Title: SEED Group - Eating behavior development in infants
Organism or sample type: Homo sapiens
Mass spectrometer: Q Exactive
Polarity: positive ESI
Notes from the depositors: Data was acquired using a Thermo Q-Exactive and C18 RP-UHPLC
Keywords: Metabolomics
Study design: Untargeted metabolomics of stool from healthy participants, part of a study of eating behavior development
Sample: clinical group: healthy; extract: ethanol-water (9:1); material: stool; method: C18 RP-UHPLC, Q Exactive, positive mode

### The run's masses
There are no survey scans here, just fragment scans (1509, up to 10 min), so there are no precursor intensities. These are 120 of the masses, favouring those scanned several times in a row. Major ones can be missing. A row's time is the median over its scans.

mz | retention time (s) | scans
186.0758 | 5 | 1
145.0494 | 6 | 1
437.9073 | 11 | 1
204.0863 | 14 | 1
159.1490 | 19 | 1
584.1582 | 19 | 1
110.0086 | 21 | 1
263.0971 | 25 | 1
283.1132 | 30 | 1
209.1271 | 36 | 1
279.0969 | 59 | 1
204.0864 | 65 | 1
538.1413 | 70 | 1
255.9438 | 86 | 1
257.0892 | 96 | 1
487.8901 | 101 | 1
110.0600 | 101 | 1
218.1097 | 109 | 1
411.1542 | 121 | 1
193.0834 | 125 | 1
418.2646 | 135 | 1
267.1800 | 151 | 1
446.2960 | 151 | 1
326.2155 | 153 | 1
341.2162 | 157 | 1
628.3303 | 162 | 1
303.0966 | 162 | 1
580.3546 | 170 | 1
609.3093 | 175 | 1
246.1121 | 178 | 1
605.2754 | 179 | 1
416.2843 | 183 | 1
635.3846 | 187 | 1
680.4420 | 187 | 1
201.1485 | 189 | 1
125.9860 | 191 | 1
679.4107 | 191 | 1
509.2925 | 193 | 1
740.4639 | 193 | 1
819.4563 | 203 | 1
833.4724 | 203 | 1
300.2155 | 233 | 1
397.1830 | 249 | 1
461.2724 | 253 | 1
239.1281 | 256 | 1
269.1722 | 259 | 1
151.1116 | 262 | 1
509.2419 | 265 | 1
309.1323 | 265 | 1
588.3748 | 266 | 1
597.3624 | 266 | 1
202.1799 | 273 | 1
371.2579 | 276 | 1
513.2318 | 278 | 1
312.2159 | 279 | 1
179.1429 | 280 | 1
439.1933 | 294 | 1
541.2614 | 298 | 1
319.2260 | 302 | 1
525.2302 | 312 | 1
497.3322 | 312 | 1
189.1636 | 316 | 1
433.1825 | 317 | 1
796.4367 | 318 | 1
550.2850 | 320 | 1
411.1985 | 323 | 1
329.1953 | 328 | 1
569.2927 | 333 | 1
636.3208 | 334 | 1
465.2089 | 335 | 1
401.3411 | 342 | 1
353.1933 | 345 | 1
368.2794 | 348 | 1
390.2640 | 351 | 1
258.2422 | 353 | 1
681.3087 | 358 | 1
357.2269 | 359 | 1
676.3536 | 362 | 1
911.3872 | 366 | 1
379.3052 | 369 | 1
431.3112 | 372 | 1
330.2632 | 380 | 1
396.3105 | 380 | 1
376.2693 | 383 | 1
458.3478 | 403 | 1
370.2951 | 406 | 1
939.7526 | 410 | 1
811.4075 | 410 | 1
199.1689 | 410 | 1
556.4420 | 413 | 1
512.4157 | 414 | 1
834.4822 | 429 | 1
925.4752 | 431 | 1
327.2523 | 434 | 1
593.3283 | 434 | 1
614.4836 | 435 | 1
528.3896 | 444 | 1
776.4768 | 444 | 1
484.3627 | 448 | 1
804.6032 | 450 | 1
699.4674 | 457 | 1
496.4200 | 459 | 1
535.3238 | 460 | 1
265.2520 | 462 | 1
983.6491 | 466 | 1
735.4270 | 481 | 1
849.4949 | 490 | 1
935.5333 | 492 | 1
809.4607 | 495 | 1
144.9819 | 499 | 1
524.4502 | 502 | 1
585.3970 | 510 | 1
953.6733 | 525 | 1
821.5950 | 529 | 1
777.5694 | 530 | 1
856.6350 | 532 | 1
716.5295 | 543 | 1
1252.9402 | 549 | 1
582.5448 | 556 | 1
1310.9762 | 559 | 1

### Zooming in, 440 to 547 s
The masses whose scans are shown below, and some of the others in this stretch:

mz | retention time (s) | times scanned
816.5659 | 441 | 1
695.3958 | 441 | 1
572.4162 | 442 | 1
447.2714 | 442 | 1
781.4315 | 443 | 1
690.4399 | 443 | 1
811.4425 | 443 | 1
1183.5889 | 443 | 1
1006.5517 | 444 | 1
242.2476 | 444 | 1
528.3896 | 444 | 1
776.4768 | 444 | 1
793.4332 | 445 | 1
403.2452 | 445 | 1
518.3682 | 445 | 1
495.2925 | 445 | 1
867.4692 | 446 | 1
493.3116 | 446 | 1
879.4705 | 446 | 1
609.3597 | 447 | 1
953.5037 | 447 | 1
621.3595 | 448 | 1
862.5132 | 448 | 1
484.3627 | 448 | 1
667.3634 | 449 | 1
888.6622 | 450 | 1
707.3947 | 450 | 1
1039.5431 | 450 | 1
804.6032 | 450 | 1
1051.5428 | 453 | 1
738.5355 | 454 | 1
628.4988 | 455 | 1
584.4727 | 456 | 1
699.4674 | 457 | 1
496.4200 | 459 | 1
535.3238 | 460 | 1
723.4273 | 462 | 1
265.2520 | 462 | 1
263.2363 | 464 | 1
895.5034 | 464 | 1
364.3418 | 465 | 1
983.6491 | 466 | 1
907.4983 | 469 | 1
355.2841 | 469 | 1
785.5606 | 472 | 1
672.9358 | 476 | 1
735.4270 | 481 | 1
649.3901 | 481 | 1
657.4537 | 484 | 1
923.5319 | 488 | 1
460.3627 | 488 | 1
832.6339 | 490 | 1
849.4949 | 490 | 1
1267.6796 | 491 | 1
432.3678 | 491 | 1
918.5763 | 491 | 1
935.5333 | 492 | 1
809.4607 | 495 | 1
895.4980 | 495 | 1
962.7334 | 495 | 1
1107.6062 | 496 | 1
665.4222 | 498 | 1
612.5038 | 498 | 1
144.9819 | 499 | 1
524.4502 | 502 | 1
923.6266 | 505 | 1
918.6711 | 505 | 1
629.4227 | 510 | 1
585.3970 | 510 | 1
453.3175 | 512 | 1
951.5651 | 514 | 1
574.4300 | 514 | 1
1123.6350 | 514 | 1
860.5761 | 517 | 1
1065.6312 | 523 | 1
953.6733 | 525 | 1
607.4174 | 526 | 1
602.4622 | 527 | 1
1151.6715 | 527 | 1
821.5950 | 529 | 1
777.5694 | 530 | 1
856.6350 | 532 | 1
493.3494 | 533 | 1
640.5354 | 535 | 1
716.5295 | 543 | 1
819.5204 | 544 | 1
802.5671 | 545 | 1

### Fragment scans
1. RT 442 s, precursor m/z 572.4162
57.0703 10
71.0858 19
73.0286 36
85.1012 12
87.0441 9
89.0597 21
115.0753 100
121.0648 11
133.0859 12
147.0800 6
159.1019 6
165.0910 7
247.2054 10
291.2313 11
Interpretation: Likely formula C31H54O8 ([M+NH4]+, ion C31H58NO8+).
Chance of each structure for C31H54O8 [M+NH4]+:
  20% CCCCCCCCCc1ccc(OCCOCCOCCOCCOCCOCCOC(=O)CCC)cc1
  7% C=COCCOCCOCCOCCOCCOCCOCCOc1ccc(CCCCCCCCC)cc1
  73% something else
Peak formulas, by exact mass:
  57.0703 C4H9+
  71.0858 C5H11+
  73.0286 C3H5O2+
  85.1012 C6H13+
  87.0441 C4H7O2+
  115.0753 C6H11O2+
  121.0648 C8H9O+
  147.0800 C10H11O+
  159.1019 C8H15O3+
  165.0910 C10H13O2+
  247.2054 C17H27O+
  291.2313 C19H31O2+

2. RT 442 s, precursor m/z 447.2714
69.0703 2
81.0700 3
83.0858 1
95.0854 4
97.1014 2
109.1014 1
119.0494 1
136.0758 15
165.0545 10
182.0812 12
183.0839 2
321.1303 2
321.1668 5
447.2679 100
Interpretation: Fragments with one fitting formula: 136.0758 C8H10NO+, 109.1014 C8H13+, 97.1014 C7H13+, 95.0854 C7H11+, 83.0858 C6H11+, 81.0700 C6H9+, 69.0703 C5H9+. Commonly read as 136.0758 (tyrosine immonium), though other structures fit.

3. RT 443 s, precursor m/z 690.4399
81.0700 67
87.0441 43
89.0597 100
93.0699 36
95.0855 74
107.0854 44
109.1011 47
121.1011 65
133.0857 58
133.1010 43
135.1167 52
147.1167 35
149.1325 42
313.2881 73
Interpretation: Fragments with one fitting formula: 149.1325 C11H17+, 147.1167 C11H15+, 135.1167 C10H15+, 109.1011 C8H13+, 107.0854 C8H11+, 95.0855 C7H11+, 93.0699 C7H9+, 89.0597 C4H9O2+, 87.0441 C4H7O2+, 81.0700 C6H9+. Commonly read as 89.0597 (polyethylene glycol unit), though other structures fit. Tentative formulas, best first: C35H64NO12+, score 0.21. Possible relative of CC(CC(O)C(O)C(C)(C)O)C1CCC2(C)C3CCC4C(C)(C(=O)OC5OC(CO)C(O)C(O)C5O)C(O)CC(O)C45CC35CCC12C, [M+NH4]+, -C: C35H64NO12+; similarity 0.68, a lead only.

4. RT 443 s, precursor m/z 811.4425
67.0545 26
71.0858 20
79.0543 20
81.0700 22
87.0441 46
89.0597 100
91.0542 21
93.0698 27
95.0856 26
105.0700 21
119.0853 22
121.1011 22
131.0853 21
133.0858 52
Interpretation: Fragments with one fitting formula: 131.0853 C10H11+, 119.0853 C9H11+, 105.0700 C8H9+, 95.0856 C7H11+, 93.0698 C7H9+, 91.0542 C7H7+, 89.0597 C4H9O2+, 87.0441 C4H7O2+, 81.0700 C6H9+, 79.0543 C6H7+, 71.0858 C5H11+, 67.0545 C5H7+. Commonly read as 91.0542 (benzyl or tropylium), 89.0597 (polyethylene glycol unit), though other structures fit.

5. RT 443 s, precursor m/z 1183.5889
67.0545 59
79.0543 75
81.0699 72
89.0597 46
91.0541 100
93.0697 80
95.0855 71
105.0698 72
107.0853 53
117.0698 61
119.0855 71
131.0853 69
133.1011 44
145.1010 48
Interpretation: Fragments with one fitting formula: 145.1010 C11H13+, 131.0853 C10H11+, 119.0855 C9H11+, 117.0698 C9H9+, 107.0853 C8H11+, 105.0698 C8H9+, 95.0855 C7H11+, 93.0697 C7H9+, 91.0541 C7H7+, 89.0597 C4H9O2+, 81.0699 C6H9+, 79.0543 C6H7+, 67.0545 C5H7+. Commonly read as 91.0541 (benzyl or tropylium), 89.0597 (polyethylene glycol unit), though other structures fit.

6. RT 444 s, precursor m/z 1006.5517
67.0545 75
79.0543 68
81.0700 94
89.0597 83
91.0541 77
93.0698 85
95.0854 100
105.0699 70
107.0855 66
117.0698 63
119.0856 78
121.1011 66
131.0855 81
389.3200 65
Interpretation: Likely formula C49H80O20 ([M+NH4]+, ion C49H84NO20+).
Peak formulas, by exact mass:
  67.0545 C5H7+
  79.0543 C6H7+
  81.0700 C6H9+
  89.0597 C4H9O2+
  91.0541 C7H7+
  93.0698 C7H9+
  95.0854 C7H11+
  105.0699 C8H9+
  107.0855 C8H11+
  117.0698 C9H9+
  119.0856 C9H11+
  131.0855 C10H11+
  389.3200 C29H41+

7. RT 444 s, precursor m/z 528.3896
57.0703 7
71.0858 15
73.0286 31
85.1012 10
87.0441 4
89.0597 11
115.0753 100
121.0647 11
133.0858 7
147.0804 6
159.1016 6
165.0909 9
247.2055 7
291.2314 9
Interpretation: [M+NH4]+ of C29H50O7; a weak lead is C=COCCOCCOCCOCCOCCOCCOc1ccc(CCCCCCCCC)cc1 or something close to it.
Peak formulas, by exact mass:
  57.0703 C4H9+
  71.0858 C5H11+
  73.0286 C3H5O2+
  85.1012 C6H13+
  87.0441 C4H7O2+
  115.0753 C6H11O2+
  121.0647 C8H9O+
  147.0804 C10H11O+
  159.1016 C8H15O3+
  165.0909 C10H13O2+
  247.2055 C17H27O+
  291.2314 C19H31O2+

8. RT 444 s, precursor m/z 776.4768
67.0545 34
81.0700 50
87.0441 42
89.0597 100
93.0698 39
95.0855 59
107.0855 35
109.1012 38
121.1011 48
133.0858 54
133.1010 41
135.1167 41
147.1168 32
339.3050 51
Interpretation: Fragments with one fitting formula: 147.1168 C11H15+, 135.1167 C10H15+, 109.1012 C8H13+, 107.0855 C8H11+, 95.0855 C7H11+, 93.0698 C7H9+, 89.0597 C4H9O2+, 87.0441 C4H7O2+, 81.0700 C6H9+, 67.0545 C5H7+. Commonly read as 89.0597 (polyethylene glycol unit), though other structures fit.

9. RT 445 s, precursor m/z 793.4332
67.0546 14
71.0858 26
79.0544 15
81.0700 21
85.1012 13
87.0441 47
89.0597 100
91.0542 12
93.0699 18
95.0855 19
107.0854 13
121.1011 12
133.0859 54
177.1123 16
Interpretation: Fragments with one fitting formula: 107.0854 C8H11+, 95.0855 C7H11+, 93.0699 C7H9+, 91.0542 C7H7+, 89.0597 C4H9O2+, 87.0441 C4H7O2+, 85.1012 C6H13+, 81.0700 C6H9+, 79.0544 C6H7+, 71.0858 C5H11+, 67.0546 C5H7+. Commonly read as 89.0597 (polyethylene glycol unit), though other structures fit.

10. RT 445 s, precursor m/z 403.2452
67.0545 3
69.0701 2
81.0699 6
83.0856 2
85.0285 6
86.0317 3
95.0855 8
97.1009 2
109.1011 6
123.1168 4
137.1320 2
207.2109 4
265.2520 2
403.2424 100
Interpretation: Fragments with one fitting formula: 137.1320 C10H17+, 123.1168 C9H15+, 109.1011 C8H13+, 97.1009 C7H13+, 95.0855 C7H11+, 85.0285 C4H5O2+, 83.0856 C6H11+, 81.0699 C6H9+, 69.0701 C5H9+, 67.0545 C5H7+. Tentative formulas, best first: C22H36NaO5+, score 0.12.

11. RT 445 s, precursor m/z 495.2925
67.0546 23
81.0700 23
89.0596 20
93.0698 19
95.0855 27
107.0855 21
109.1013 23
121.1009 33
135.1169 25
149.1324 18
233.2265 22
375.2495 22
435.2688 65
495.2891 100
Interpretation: Fragments with one fitting formula: 149.1324 C11H17+, 135.1169 C10H15+, 109.1013 C8H13+, 107.0855 C8H11+, 95.0855 C7H11+, 93.0698 C7H9+, 89.0596 C4H9O2+, 81.0700 C6H9+, 67.0546 C5H7+. Commonly read as 89.0596 (polyethylene glycol unit), though other structures fit. Tentative formulas, best first: C22H43N2O10+, score 0.10.

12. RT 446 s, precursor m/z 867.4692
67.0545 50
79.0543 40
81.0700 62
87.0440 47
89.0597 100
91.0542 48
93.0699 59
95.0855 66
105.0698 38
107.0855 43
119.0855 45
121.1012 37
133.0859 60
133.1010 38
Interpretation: Likely formula C43H72O16 ([M+Na]+, ion C43H72NaO16+). This ion alone may not settle the call.
Peak formulas, by exact mass:
  67.0545 C5H7+
  79.0543 C6H7+
  81.0700 C6H9+
  87.0440 C4H7O2+
  89.0597 C4H9O2+
  91.0542 C7H7+
  93.0699 C7H9+
  95.0855 C7H11+
  105.0698 C8H9+
  107.0855 C8H11+
  119.0855 C9H11+

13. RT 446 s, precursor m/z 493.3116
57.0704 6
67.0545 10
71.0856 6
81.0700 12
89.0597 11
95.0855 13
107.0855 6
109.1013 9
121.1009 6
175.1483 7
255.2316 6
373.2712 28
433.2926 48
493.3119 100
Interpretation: Likely formula C26H46O7 ([M+Na]+, ion C26H46NaO7+).
Peak formulas, by exact mass:
  57.0704 C4H9+
  67.0545 C5H7+
  71.0856 C5H11+
  81.0700 C6H9+
  95.0855 C7H11+
  107.0855 C8H11+
  109.1013 C8H13+
  175.1483 C13H19+
  255.2316 C16H31O2+
  373.2712 C22H38NaO3+
  433.2926 C24H42NaO5+ loss of C2H4O2
  493.3119 C26H46NaO7+ (precursor)

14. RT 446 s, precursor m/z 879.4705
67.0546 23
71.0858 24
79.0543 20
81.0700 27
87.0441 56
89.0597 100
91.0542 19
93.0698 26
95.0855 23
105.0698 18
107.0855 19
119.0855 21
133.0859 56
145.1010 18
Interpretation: Tentative composition C44H72NaO16+. This ion alone may not settle the call.
Peak formulas, by exact mass:
  67.0546 C5H7+
  71.0858 C5H11+
  79.0543 C6H7+
  81.0700 C6H9+
  87.0441 C4H7O2+
  89.0597 C4H9O2+
  91.0542 C7H7+
  93.0698 C7H9+
  95.0855 C7H11+
  105.0698 C8H9+
  107.0855 C8H11+
  119.0855 C9H11+
  145.1010 C11H13+

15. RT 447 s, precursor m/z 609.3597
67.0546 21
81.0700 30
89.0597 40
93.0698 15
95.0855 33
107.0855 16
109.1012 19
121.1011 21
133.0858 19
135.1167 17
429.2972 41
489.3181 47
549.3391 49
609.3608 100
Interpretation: Losses from the precursor: C2H4O2 to 549.3391, C6H12O6 to 429.2972. Fragments with one fitting formula: 135.1167 C10H15+, 109.1012 C8H13+, 107.0855 C8H11+, 95.0855 C7H11+, 93.0698 C7H9+, 89.0597 C4H9O2+, 81.0700 C6H9+, 67.0546 C5H7+. Commonly read as 89.0597 (polyethylene glycol unit), though other structures fit. Tentative formulas, best first: C31H54NaO10+, score 0.23.

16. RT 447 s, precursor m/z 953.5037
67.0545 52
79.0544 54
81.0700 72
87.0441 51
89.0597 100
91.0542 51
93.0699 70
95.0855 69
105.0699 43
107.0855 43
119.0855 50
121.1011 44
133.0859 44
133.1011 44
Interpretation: Comes out with scan 6, and together they fit one molecule, C49H80O20, as [M+NH4]+ there and [M+H-2H2O]+ here. Without that clue: Tentative composition C47H78NaO18+. This ion alone may not settle the call.
Peak formulas, by exact mass:
  67.0545 C5H7+
  79.0544 C6H7+
  81.0700 C6H9+
  87.0441 C4H7O2+
  89.0597 C4H9O2+
  91.0542 C7H7+
  93.0699 C7H9+
  95.0855 C7H11+
  105.0699 C8H9+
  107.0855 C8H11+
  119.0855 C9H11+

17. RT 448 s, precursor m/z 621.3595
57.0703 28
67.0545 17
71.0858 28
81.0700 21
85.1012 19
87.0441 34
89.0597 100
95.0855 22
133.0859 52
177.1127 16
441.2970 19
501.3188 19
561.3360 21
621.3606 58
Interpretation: Losses from the precursor: C6H12O6 to 441.2970. Fragments with one fitting formula: 95.0855 C7H11+, 89.0597 C4H9O2+, 87.0441 C4H7O2+, 85.1012 C6H13+, 81.0700 C6H9+, 71.0858 C5H11+, 67.0545 C5H7+, 57.0703 C4H9+. Commonly read as 89.0597 (polyethylene glycol unit), though other structures fit. Tentative formulas, best first: C29H53N2O12+, score 0.11.

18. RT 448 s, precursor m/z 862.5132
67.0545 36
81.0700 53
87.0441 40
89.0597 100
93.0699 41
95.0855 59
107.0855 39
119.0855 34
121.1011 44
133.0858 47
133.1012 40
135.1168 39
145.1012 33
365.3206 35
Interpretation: Appears at about the same time as scan 12, and together they fit one molecule, C43H72O16, as [M+Na]+ there and [M+NH4]+ here. So this ion is probably C43H76NO16+.
Peak formulas, by exact mass:
  67.0545 C5H7+
  81.0700 C6H9+
  87.0441 C4H7O2+
  89.0597 C4H9O2+
  93.0699 C7H9+
  95.0855 C7H11+
  107.0855 C8H11+
  119.0855 C9H11+
  135.1168 C10H15+
  145.1012 C11H13+
  365.3206 C27H41+

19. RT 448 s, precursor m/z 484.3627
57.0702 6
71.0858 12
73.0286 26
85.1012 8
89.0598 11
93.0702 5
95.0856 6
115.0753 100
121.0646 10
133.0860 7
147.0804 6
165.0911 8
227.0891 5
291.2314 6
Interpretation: Tentative composition C27H50NO6+. This ion alone may not settle the call.
Peak formulas, by exact mass:
  57.0702 C4H9+
  71.0858 C5H11+
  73.0286 C3H5O2+
  85.1012 C6H13+
  93.0702 C7H9+
  95.0856 C7H11+
  115.0753 C6H11O2+
  121.0646 C8H9O+
  147.0804 C10H11O+
  165.0911 C10H13O2+
  291.2314 C19H31O2+

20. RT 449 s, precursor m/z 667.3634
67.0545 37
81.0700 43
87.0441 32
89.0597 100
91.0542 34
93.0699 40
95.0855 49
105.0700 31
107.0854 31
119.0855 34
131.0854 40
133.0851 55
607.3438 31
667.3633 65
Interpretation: Losses from the precursor: C2H4O2 to 607.3438. Fragments with one fitting formula: 131.0854 C10H11+, 119.0855 C9H11+, 107.0854 C8H11+, 105.0700 C8H9+, 95.0855 C7H11+, 93.0699 C7H9+, 91.0542 C7H7+, 89.0597 C4H9O2+, 87.0441 C4H7O2+, 81.0700 C6H9+, 67.0545 C5H7+. Commonly read as 91.0542 (benzyl or tropylium), 89.0597 (polyethylene glycol unit), though other structures fit.

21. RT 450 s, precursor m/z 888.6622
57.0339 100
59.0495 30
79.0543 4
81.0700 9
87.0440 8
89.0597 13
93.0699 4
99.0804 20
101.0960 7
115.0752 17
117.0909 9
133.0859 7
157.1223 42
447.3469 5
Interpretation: Tentative composition C45H94NO15+.
Chance of each structure for C45H90O15 [M+NH4]+:
  10% C=CCOC(C)COC(C)COC(C)COC(C)COC(C)COC(C)COC(C)COC(C)COC(C)COC(C)COC(C)COC(C)COC(C)COC(C)CO (in silico)
  90% something else
Peak formulas, by exact mass:
  57.0339 C3H5O+
  59.0495 C3H7O+
  79.0543 C6H7+
  81.0700 C6H9+
  87.0440 C4H7O2+
  89.0597 C4H9O2+
  93.0699 C7H9+
  99.0804 C6H11O+
  101.0960 C6H13O+
  115.0752 C6H11O2+
  117.0909 C6H13O2+
  157.1223 C9H17O2+
  447.3469 C28H47O4+

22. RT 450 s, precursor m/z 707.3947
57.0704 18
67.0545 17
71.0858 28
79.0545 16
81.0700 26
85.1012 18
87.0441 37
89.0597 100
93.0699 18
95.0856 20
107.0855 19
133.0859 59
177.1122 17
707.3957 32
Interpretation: Fragments with one fitting formula: 107.0855 C8H11+, 95.0856 C7H11+, 93.0699 C7H9+, 89.0597 C4H9O2+, 87.0441 C4H7O2+, 85.1012 C6H13+, 81.0700 C6H9+, 79.0545 C6H7+, 71.0858 C5H11+, 67.0545 C5H7+, 57.0704 C4H9+. Commonly read as 89.0597 (polyethylene glycol unit), though other structures fit. Tentative formulas, best first: C31H64O15P+, score 0.14.

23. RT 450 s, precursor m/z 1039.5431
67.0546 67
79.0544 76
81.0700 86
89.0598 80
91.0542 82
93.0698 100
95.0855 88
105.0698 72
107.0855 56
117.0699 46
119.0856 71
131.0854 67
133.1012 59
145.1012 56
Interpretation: Fragments with one fitting formula: 145.1012 C11H13+, 131.0854 C10H11+, 119.0856 C9H11+, 117.0699 C9H9+, 107.0855 C8H11+, 105.0698 C8H9+, 95.0855 C7H11+, 93.0698 C7H9+, 91.0542 C7H7+, 89.0598 C4H9O2+, 81.0700 C6H9+, 79.0544 C6H7+, 67.0546 C5H7+. Commonly read as 91.0542 (benzyl or tropylium), 89.0598 (polyethylene glycol unit), though other structures fit.

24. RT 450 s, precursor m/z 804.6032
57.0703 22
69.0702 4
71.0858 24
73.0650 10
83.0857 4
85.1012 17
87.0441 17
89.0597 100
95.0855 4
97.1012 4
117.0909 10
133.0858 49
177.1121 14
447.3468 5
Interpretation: [M+NH4]+ of C40H82O14; a weak lead is CCCCCCCCCCCCCCOCCOCCOCCOCCOCCOCCOCCOCCOCCOCCOCCOCCOCCO or something close to it.
Peak formulas, by exact mass:
  57.0703 C4H9+
  69.0702 C5H9+
  71.0858 C5H11+
  73.0650 C4H9O+
  83.0857 C6H11+
  85.1012 C6H13+
  87.0441 C4H7O2+
  89.0597 C4H9O2+
  97.1012 C7H13+
  117.0909 C6H13O2+
  177.1121 C8H17O4+

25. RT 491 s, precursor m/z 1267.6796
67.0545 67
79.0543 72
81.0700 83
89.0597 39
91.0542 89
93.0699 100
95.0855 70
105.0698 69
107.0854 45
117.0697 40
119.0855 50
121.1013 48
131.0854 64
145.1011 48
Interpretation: Fragments with one fitting formula: 145.1011 C11H13+, 131.0854 C10H11+, 119.0855 C9H11+, 117.0697 C9H9+, 107.0854 C8H11+, 105.0698 C8H9+, 95.0855 C7H11+, 93.0699 C7H9+, 91.0542 C7H7+, 89.0597 C4H9O2+, 81.0700 C6H9+, 79.0543 C6H7+, 67.0545 C5H7+. Commonly read as 91.0542 (benzyl or tropylium), 89.0597 (polyethylene glycol unit), though other structures fit.

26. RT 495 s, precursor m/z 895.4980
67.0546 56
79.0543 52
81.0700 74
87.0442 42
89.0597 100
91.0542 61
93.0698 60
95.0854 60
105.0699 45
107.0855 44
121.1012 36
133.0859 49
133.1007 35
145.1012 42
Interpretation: Fragments with one fitting formula: 145.1012 C11H13+, 107.0855 C8H11+, 105.0699 C8H9+, 95.0854 C7H11+, 93.0698 C7H9+, 91.0542 C7H7+, 89.0597 C4H9O2+, 87.0442 C4H7O2+, 81.0700 C6H9+, 79.0543 C6H7+, 67.0546 C5H7+. Commonly read as 91.0542 (benzyl or tropylium), 89.0597 (polyethylene glycol unit), though other structures fit.

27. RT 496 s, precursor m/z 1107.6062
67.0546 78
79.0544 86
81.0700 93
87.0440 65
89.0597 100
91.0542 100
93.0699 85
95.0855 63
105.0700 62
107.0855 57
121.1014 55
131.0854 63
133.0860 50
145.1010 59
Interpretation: Fragments with one fitting formula: 145.1010 C11H13+, 131.0854 C10H11+, 107.0855 C8H11+, 105.0700 C8H9+, 95.0855 C7H11+, 93.0699 C7H9+, 91.0542 C7H7+, 89.0597 C4H9O2+, 87.0440 C4H7O2+, 81.0700 C6H9+, 79.0544 C6H7+, 67.0546 C5H7+. Commonly read as 91.0542 (benzyl or tropylium), 89.0597 (polyethylene glycol unit), though other structures fit.

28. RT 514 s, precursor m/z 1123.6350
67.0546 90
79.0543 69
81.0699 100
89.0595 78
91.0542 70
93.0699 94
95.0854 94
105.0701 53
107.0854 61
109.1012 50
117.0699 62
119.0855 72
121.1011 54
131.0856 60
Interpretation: Fragments with one fitting formula: 131.0856 C10H11+, 119.0855 C9H11+, 117.0699 C9H9+, 109.1012 C8H13+, 107.0854 C8H11+, 105.0701 C8H9+, 95.0854 C7H11+, 93.0699 C7H9+, 91.0542 C7H7+, 89.0595 C4H9O2+, 81.0699 C6H9+, 79.0543 C6H7+, 67.0546 C5H7+. Commonly read as 91.0542 (benzyl or tropylium), 89.0595 (polyethylene glycol unit), though other structures fit.

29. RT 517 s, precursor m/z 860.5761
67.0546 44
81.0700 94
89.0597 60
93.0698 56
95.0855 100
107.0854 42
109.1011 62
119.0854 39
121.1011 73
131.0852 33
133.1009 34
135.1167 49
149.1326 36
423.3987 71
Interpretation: Fragments with one fitting formula: 149.1326 C11H17+, 135.1167 C10H15+, 131.0852 C10H11+, 119.0854 C9H11+, 109.1011 C8H13+, 107.0854 C8H11+, 95.0855 C7H11+, 93.0698 C7H9+, 89.0597 C4H9O2+, 81.0700 C6H9+, 67.0546 C5H7+. Commonly read as 89.0597 (polyethylene glycol unit), though other structures fit.

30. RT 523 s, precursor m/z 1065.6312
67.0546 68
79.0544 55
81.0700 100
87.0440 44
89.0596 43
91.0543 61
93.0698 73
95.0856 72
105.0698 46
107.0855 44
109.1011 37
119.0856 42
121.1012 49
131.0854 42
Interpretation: Fragments with one fitting formula: 131.0854 C10H11+, 119.0856 C9H11+, 109.1011 C8H13+, 107.0855 C8H11+, 105.0698 C8H9+, 95.0856 C7H11+, 93.0698 C7H9+, 91.0543 C7H7+, 89.0596 C4H9O2+, 87.0440 C4H7O2+, 81.0700 C6H9+, 79.0544 C6H7+, 67.0546 C5H7+. Commonly read as 91.0543 (benzyl or tropylium), 89.0596 (polyethylene glycol unit), though other structures fit.

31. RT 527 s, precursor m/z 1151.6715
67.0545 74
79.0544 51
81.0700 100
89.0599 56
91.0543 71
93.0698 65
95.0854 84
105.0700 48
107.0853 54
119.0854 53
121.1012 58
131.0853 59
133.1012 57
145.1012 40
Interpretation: Fragments with one fitting formula: 145.1012 C11H13+, 131.0853 C10H11+, 119.0854 C9H11+, 107.0853 C8H11+, 105.0700 C8H9+, 95.0854 C7H11+, 93.0698 C7H9+, 91.0543 C7H7+, 89.0599 C4H9O2+, 81.0700 C6H9+, 79.0544 C6H7+, 67.0545 C5H7+. Commonly read as 91.0543 (benzyl or tropylium), 89.0599 (polyethylene glycol unit), though other structures fit.

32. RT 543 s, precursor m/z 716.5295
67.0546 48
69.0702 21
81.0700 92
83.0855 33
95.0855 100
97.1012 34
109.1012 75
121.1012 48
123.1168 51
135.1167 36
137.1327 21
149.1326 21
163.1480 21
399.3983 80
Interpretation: Likely formula C39H70O10 ([M+NH4]+, ion C39H74NO10+). This ion alone may not settle the call.
Peak formulas, by exact mass:
  67.0546 C5H7+
  69.0702 C5H9+
  81.0700 C6H9+
  83.0855 C6H11+
  95.0855 C7H11+
  97.1012 C7H13+
  109.1012 C8H13+
  123.1168 C9H15+
  135.1167 C10H15+
  137.1327 C10H17+
  149.1326 C11H17+
  163.1480 C12H19+
  399.3983 C29H51+

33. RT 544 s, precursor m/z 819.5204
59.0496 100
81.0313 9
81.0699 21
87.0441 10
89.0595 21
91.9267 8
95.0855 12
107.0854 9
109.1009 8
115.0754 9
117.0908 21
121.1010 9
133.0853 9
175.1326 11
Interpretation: Fragments with one fitting formula: 115.0754 C6H11O2+, 109.1009 C8H13+, 107.0854 C8H11+, 95.0855 C7H11+, 89.0595 C4H9O2+, 87.0441 C4H7O2+, 81.0699 C6H9+, 59.0496 C3H7O+. Commonly read as 89.0595 (polyethylene glycol unit), though other structures fit.

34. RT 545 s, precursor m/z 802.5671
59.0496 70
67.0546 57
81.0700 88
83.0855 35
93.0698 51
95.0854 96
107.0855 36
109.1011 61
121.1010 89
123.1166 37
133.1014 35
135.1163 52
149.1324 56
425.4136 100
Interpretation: Tentative composition C41H81NNaO12+. This ion alone may not settle the call.
Peak formulas, by exact mass:
  59.0496 C3H7O+
  67.0546 C5H7+
  81.0700 C6H9+
  83.0855 C6H11+
  93.0698 C7H9+
  95.0854 C7H11+
  107.0855 C8H11+
  109.1011 C8H13+
  123.1166 C9H15+
  135.1163 C10H15+
  149.1324 C11H17+

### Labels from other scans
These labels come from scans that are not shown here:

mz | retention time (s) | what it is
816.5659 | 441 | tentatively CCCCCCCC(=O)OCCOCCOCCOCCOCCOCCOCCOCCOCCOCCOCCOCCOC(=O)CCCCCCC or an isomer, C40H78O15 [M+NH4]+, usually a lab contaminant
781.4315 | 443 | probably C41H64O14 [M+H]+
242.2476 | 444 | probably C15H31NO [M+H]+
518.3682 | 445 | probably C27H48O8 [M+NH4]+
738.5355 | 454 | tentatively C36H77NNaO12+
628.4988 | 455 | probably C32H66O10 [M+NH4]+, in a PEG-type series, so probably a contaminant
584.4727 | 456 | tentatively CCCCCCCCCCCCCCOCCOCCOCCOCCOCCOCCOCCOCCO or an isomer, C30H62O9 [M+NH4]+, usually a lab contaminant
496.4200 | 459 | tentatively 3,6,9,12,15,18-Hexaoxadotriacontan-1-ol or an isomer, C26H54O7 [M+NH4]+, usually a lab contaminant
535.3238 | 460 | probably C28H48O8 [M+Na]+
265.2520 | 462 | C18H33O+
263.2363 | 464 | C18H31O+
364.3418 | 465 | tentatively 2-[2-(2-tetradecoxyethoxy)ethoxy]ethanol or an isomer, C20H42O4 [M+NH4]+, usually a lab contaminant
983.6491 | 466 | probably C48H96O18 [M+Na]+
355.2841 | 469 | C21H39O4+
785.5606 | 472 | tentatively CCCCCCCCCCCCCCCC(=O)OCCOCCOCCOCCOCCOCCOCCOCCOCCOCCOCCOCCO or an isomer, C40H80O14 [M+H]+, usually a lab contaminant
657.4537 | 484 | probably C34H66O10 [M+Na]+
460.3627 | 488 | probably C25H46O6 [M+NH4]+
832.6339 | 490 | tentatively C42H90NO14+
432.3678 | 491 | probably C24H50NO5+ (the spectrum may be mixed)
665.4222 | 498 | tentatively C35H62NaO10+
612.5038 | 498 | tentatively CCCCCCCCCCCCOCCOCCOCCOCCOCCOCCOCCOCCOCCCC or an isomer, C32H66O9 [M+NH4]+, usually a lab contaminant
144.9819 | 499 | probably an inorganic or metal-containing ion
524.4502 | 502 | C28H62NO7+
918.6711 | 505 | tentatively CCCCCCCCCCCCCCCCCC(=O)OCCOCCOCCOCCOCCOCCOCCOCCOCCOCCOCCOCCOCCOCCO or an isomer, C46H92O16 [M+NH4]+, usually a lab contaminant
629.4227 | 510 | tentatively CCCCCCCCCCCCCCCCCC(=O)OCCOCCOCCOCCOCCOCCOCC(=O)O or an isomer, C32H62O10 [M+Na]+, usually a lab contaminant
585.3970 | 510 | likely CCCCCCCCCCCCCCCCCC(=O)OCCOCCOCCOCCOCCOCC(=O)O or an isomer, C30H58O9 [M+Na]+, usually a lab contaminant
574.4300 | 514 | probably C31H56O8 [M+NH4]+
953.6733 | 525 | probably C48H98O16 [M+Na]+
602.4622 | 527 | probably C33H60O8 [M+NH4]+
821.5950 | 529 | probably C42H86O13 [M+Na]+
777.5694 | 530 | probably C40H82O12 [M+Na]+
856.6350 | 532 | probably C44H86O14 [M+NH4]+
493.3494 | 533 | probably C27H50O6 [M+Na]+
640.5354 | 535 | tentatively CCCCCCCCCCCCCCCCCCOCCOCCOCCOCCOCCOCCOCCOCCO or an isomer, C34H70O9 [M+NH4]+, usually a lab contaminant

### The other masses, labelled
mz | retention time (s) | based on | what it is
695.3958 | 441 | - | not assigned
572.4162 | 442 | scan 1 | probably C31H54O8 [M+NH4]+
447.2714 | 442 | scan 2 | not assigned
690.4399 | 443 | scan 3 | not assigned
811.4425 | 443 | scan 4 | not assigned
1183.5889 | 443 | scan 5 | not assigned
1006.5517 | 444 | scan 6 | probably C49H80O20 [M+NH4]+
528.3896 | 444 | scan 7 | tentatively C=COCCOCCOCCOCCOCCOCCOc1ccc(CCCCCCCCC)cc1 or an isomer, C29H50O7 [M+NH4]+, usually a lab contaminant
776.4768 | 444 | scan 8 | not assigned
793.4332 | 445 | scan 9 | not assigned
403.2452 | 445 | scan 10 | not assigned
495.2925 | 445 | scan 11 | not assigned
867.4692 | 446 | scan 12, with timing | probably [M+Na]+ of the molecule that gives 862.5132 (C43H72O16)
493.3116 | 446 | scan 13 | probably C26H46O7 [M+Na]+
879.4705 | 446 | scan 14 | tentatively C44H72NaO16+
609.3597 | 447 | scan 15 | not assigned
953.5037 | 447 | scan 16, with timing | tentatively C47H78NaO18+, though it may just be [M+H-2H2O]+ of the molecule that gives 1006.5517 (C49H80O20)
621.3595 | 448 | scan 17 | not assigned
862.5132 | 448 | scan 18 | probably C43H72O16 [M+NH4]+
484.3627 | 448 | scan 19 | tentatively C27H50NO6+
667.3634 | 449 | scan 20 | not assigned
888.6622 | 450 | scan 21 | tentatively C45H94NO15+
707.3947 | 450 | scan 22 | not assigned
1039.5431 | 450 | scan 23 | not assigned
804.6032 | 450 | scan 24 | tentatively CCCCCCCCCCCCCCOCCOCCOCCOCCOCCOCCOCCOCCOCCOCCOCCOCCOCCO or an isomer, C40H82O14 [M+NH4]+, usually a lab contaminant
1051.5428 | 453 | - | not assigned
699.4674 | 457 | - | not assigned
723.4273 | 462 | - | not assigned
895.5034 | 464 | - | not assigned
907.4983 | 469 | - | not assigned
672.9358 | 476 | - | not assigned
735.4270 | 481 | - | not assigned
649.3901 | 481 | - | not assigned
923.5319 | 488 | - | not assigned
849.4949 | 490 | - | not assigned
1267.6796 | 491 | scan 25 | not assigned
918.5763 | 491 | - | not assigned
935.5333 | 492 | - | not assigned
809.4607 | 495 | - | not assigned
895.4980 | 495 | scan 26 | not assigned
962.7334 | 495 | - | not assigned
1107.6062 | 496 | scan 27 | not assigned
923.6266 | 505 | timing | probably [M+Na]+ of the molecule that gives 918.6711 (C46H92O16), usually a lab contaminant
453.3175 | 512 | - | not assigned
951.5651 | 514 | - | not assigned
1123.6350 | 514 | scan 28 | not assigned
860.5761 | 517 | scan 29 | not assigned
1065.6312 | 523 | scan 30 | not assigned
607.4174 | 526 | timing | probably [M+Na]+ of the molecule that gives 602.4622 (C33H60O8)
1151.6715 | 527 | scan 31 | not assigned
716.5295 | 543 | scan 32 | probably C39H70O10 [M+NH4]+
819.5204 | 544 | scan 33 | not assigned
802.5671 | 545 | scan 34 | tentatively C41H81NNaO12+

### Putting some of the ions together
- At 448 s, 2 masses probably come from one molecule, C43H72O16: 862.5132 [M+NH4]+ and 867.4692 [M+Na]+.
- At 505 s, 2 masses probably come from one molecule, tentatively CCCCCCCCCCCCCCCCCC(=O)OCCOCCOCCOCCOCCOCCOCCOCCOCCOCCOCCOCCOCCOCCO or an isomer (C46H92O16), usually a lab contaminant: 918.6711 [M+NH4]+ and 923.6266 [M+Na]+.
- At 527 s, 2 masses probably come from one molecule, C33H60O8: 602.4622 [M+NH4]+ and 607.4174 [M+Na]+.